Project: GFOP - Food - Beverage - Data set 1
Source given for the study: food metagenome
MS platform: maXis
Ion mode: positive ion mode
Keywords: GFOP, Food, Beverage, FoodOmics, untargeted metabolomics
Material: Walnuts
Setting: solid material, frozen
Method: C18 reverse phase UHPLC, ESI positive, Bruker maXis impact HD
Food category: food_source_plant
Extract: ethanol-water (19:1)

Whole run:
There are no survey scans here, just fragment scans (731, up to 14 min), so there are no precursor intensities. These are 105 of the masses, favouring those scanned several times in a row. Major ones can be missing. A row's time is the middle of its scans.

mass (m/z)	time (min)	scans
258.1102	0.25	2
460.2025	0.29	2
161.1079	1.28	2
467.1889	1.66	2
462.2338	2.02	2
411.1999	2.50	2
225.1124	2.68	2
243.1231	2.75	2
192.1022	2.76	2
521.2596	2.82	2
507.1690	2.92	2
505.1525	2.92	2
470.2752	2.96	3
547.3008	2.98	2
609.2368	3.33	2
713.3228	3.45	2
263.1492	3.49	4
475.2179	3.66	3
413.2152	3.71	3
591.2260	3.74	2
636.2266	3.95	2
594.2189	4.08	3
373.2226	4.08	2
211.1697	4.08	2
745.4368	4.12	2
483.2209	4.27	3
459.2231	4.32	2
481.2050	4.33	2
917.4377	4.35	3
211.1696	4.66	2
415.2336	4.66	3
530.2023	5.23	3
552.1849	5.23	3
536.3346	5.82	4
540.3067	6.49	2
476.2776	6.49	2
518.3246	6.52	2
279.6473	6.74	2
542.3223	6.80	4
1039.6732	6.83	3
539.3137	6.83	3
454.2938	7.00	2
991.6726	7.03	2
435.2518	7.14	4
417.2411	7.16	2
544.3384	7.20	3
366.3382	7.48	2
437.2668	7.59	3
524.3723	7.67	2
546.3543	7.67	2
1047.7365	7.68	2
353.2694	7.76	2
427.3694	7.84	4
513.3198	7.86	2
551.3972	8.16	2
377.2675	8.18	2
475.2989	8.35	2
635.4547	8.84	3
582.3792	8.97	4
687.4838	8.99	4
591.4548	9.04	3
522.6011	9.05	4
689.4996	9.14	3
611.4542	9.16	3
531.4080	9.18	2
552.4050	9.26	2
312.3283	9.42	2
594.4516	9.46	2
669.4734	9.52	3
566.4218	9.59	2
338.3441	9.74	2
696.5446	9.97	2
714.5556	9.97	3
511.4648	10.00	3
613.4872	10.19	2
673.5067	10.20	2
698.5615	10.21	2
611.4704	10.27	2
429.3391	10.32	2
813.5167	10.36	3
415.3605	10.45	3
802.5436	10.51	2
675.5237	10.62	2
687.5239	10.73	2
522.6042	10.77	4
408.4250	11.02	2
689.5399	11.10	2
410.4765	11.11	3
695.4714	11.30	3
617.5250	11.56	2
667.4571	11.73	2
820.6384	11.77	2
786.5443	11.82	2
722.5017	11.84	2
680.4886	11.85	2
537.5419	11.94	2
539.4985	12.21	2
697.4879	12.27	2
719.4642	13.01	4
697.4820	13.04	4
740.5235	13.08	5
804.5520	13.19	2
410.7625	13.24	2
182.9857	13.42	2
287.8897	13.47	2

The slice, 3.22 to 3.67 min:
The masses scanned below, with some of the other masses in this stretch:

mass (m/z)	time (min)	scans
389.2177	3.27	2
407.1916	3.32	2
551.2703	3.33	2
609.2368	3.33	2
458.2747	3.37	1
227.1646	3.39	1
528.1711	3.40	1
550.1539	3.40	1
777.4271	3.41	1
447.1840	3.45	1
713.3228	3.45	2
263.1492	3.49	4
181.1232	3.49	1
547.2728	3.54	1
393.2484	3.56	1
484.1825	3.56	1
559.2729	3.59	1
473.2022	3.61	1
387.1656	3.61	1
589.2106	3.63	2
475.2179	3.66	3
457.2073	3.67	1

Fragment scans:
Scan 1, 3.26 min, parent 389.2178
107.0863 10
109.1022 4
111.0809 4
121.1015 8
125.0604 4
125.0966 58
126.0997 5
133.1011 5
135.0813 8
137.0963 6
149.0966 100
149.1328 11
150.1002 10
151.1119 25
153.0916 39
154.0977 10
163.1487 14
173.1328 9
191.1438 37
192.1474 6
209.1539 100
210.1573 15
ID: Assigned product ions: 209.1539 C13H21O2+, 149.0966 C10H13O+, 125.0966 C8H13O+. C19H33O8+; most likely C19H32O8 as [M+H]+. No structure assigned. Likely class: Fatty Acyls.

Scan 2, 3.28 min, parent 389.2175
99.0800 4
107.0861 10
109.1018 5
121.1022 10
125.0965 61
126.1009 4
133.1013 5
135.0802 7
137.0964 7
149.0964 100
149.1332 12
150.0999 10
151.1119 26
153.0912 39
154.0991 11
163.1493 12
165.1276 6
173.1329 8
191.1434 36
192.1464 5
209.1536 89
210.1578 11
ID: Peaks explained: 209.1536 C13H21O2+, 153.0912 C9H13O2+, 149.0964 C10H13O+, 125.0965 C8H13O+. C19H33O8+; most likely C19H32O8 as [M+H]+. No structure assigned. Likely class: Fatty Acyls.

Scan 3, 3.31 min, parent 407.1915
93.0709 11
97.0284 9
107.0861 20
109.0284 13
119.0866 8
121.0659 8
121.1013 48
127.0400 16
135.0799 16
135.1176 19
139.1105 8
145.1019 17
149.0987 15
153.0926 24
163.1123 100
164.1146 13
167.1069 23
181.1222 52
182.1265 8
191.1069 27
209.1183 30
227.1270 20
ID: Assigned ions: 181.1222 C11H17O2+, 163.1123 C11H15O+, 121.1013 C9H13+. C18H31O10+; most likely C18H30O10 as [M+H]+. No structure assigned.

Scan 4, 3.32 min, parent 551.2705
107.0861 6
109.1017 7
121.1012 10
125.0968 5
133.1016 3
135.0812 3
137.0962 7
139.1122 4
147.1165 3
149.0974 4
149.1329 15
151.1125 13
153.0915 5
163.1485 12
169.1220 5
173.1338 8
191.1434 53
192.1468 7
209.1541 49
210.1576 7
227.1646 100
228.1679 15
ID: The ion is C25H43O13+.

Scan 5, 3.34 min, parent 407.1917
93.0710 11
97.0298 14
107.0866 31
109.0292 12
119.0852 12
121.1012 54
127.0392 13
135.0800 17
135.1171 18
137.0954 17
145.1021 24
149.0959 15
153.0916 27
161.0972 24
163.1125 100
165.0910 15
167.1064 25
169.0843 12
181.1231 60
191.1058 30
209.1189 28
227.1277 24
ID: Assigned ions: 181.1231 C11H17O2+, 163.1125 C11H15O+, 121.1012 C9H13+, 107.0866 C8H11+. C18H31O10+; most likely C18H30O10 as [M+H]+. No structure assigned.

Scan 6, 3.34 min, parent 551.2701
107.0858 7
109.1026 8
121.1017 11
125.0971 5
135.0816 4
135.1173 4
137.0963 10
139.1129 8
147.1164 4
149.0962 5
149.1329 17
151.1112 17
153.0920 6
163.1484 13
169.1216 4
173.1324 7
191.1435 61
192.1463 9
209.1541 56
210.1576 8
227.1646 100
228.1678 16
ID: Fragment formulas: 227.1646 C13H23O3+, 209.1541 C13H21O2+, 191.1435 C13H19O+, 149.1329 C11H17+. The ion is C25H43O13+.

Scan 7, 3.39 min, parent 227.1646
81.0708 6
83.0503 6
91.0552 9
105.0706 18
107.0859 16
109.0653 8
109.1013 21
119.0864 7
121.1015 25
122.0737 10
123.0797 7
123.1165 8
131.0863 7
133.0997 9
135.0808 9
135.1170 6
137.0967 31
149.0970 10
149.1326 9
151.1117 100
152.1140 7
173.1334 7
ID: Fragment formulas: 151.1117 C10H15O+, 137.0967 C9H13O+, 121.1015 C9H13+, 109.1013 C8H13+, 107.0859 C8H11+, 105.0706 C8H9+. The ion is C13H23O3+.

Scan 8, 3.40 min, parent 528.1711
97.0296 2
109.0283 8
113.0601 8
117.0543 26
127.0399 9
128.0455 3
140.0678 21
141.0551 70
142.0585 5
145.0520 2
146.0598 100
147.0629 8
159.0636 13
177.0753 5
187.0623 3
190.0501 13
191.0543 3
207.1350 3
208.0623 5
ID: By mass alone: 141.0551 C7H9O3+, 127.0399 C6H7O3+, 117.0543 C5H9O3+, 113.0601 C6H9O2+.

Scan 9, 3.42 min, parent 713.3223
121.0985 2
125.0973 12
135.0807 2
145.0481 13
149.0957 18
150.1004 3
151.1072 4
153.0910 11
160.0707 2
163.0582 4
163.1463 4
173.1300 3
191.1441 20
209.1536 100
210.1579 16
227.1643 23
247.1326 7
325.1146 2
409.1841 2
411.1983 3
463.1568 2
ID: Assigned ions: 227.1643 C13H23O3+, 209.1536 C13H21O2+, 191.1441 C13H19O+, 153.0910 C9H13O2+, 149.0957 C10H13O+, 125.0973 C8H13O+. Tentative composition C31H53O18+.

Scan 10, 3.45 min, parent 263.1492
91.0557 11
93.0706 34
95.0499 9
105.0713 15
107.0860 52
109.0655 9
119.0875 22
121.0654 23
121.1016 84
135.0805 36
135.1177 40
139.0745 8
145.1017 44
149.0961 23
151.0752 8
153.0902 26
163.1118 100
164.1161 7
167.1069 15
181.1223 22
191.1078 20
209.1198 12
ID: Ranked ion formulas (unconfirmed): C12H23O6+, score 0.69. The first would be C12H22O6 as [M+H]+. By mass alone: 135.1177 C10H15+, 95.0499 C6H7O+.

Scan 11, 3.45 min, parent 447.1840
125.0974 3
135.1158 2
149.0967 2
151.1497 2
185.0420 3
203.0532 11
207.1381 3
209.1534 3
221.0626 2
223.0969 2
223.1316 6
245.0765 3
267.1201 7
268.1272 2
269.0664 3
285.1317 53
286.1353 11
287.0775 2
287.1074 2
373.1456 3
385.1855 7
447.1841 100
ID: Assigned ions: 385.1855 C17H30NaO8+, 285.1317 C12H22NaO6+, 203.0532 C6H12NaO6+. C18H32NaO11+; most likely C18H32O11 as [M+Na]+. No structure assigned.

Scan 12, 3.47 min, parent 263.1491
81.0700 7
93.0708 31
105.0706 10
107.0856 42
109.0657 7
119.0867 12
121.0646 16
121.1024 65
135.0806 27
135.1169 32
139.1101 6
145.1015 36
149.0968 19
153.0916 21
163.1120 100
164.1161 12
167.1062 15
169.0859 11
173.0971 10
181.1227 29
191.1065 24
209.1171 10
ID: Ranked ion formulas (unconfirmed): C12H23O6+, score 0.85. The first would be C12H22O6 as [M+H]+. Under C12H23O6+: assigned ions: 163.1120 C11H15O+, 145.1015 C11H13+, 121.1024 C9H13+, 107.0856 C8H11+. Precursor loses 3 H2O to 209.1171.

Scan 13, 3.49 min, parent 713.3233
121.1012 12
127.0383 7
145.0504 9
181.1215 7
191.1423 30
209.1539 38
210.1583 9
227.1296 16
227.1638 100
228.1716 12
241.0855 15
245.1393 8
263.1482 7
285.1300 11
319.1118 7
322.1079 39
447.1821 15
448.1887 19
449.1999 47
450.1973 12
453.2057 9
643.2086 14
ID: Tentative composition C31H53O18+. This scan alone may not settle the call.

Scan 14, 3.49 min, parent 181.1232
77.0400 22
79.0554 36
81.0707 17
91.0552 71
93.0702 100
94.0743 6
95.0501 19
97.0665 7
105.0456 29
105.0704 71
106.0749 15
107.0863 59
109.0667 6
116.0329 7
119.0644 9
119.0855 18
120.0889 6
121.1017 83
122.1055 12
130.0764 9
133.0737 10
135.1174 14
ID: Assigned ions: 121.1017 C9H13+, 93.0702 C7H9+. The ion is C11H17O2+.

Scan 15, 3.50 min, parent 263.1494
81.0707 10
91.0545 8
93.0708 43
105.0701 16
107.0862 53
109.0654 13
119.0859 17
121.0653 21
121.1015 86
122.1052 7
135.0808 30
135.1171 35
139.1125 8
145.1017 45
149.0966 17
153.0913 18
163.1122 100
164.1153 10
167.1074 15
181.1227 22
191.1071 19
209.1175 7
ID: Ranked ion formulas (unconfirmed): C12H23O6+, score 0.89. The first would be C12H22O6 as [M+H]+. Under C12H23O6+: peaks explained: 163.1122 C11H15O+, 121.1015 C9H13+.

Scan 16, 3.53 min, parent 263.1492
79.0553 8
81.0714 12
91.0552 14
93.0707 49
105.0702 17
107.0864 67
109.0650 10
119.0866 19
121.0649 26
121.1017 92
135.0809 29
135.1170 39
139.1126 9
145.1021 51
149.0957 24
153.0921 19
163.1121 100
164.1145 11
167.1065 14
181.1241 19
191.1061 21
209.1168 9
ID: Ranked ion formulas (unconfirmed): C12H23O6+, score 0.80. The first would be C12H22O6 as [M+H]+. Under C12H23O6+: assigned ions: 163.1121 C11H15O+, 145.1021 C11H13+, 121.1017 C9H13+, 107.0864 C8H11+.

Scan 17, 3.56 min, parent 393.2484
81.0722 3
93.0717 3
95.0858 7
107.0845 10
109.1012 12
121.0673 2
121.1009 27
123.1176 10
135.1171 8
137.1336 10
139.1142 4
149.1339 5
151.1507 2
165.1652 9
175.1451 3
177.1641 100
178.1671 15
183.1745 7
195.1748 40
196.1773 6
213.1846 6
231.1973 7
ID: Peaks explained: 195.1748 C13H23O+, 177.1641 C13H21+. C19H37O8+; most likely C19H36O8 as [M+H]+. No structure assigned. Likely class: Prenol lipids.

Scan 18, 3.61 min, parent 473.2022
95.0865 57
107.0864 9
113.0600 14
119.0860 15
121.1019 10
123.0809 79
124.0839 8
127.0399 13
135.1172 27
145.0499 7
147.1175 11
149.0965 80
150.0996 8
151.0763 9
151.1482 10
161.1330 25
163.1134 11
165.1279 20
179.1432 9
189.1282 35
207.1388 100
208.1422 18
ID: Fragments: 207.1388 C13H19O2+, 189.1282 C13H17O+, 149.0965 C10H13O+, 135.1172 C10H15+, 123.0809 C8H11O+, 95.0865 C7H11+. C22H33O11+; most likely C22H32O11 as [M+H]+. No structure assigned.

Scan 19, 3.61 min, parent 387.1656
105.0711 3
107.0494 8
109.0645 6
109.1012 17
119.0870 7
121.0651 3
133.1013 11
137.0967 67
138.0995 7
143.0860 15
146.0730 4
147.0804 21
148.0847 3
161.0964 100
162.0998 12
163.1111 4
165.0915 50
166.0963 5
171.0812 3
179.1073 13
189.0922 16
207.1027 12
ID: Fragments: 165.0915 C10H13O2+, 161.0964 C11H13O+, 147.0804 C10H11O+, 137.0967 C9H13O+. C18H27O9+; most likely C18H26O9 as [M+H]+. No structure assigned.

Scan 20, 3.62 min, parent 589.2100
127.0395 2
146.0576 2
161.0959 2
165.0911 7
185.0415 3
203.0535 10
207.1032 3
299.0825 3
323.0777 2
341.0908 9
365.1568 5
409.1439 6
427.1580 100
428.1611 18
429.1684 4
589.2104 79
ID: Fragments: 427.1580 C18H28NaO10+, 203.0535 C6H12NaO6+. C24H38NaO15+; most likely C24H38O15 as [M+Na]+. No structure assigned.
Candidates for C24H38O15 [M+Na]+, with the chance of each: CC(=CC=CCC(C)C(O)CC(=O)O)C(=O)OCC1OC(OC2(CO)OC(CO)C(O)C2O)C(O)C(O)C1O 0.13 | none of these 0.87

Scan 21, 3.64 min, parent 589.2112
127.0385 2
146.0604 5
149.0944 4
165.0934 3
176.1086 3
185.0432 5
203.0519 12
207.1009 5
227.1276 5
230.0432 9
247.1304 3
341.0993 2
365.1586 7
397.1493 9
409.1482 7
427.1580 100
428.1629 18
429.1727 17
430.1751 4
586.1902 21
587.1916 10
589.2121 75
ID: Peaks explained: 429.1727 C18H30NaO10+, 427.1580 C18H28NaO10+. C24H38NaO15+; most likely C24H38O15 as [M+Na]+. No structure assigned.
Candidates for C24H38O15 [M+Na]+, with the chance of each: CC(=CC=CCC(C)C(O)CC(=O)O)C(=O)OCC1OC(OC2(CO)OC(CO)C(O)C2O)C(O)C(O)C1O 0.13 | none of these 0.87

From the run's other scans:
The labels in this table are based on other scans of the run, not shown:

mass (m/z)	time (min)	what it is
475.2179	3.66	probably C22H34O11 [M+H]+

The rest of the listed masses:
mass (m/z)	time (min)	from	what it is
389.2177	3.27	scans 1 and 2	probably C19H32O8 [M+H]+
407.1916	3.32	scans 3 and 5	probably C18H30O10 [M+H]+
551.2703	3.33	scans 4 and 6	C25H43O13+
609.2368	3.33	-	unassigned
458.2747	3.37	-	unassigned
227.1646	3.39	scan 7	C13H23O3+
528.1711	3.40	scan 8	unassigned
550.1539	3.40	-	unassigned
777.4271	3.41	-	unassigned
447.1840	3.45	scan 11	probably C18H32O11 [M+Na]+
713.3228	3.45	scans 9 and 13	tentatively C31H53O18+
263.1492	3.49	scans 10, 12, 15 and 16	unassigned
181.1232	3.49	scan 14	C11H17O2+
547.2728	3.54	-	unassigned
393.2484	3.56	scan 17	probably C19H36O8 [M+H]+
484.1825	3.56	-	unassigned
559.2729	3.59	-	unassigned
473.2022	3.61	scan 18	probably C22H32O11 [M+H]+
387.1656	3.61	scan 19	probably C18H26O9 [M+H]+
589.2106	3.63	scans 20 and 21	probably C24H38O15 [M+Na]+
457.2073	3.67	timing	probably [M+H-H2O]+ of the molecule that gives 475.2179 (C22H34O11)

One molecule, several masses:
- At 3.66 min, 2 masses probably come from one molecule, C22H34O11: 475.2179 [M+H]+ and 457.2073 [M+H-H2O]+.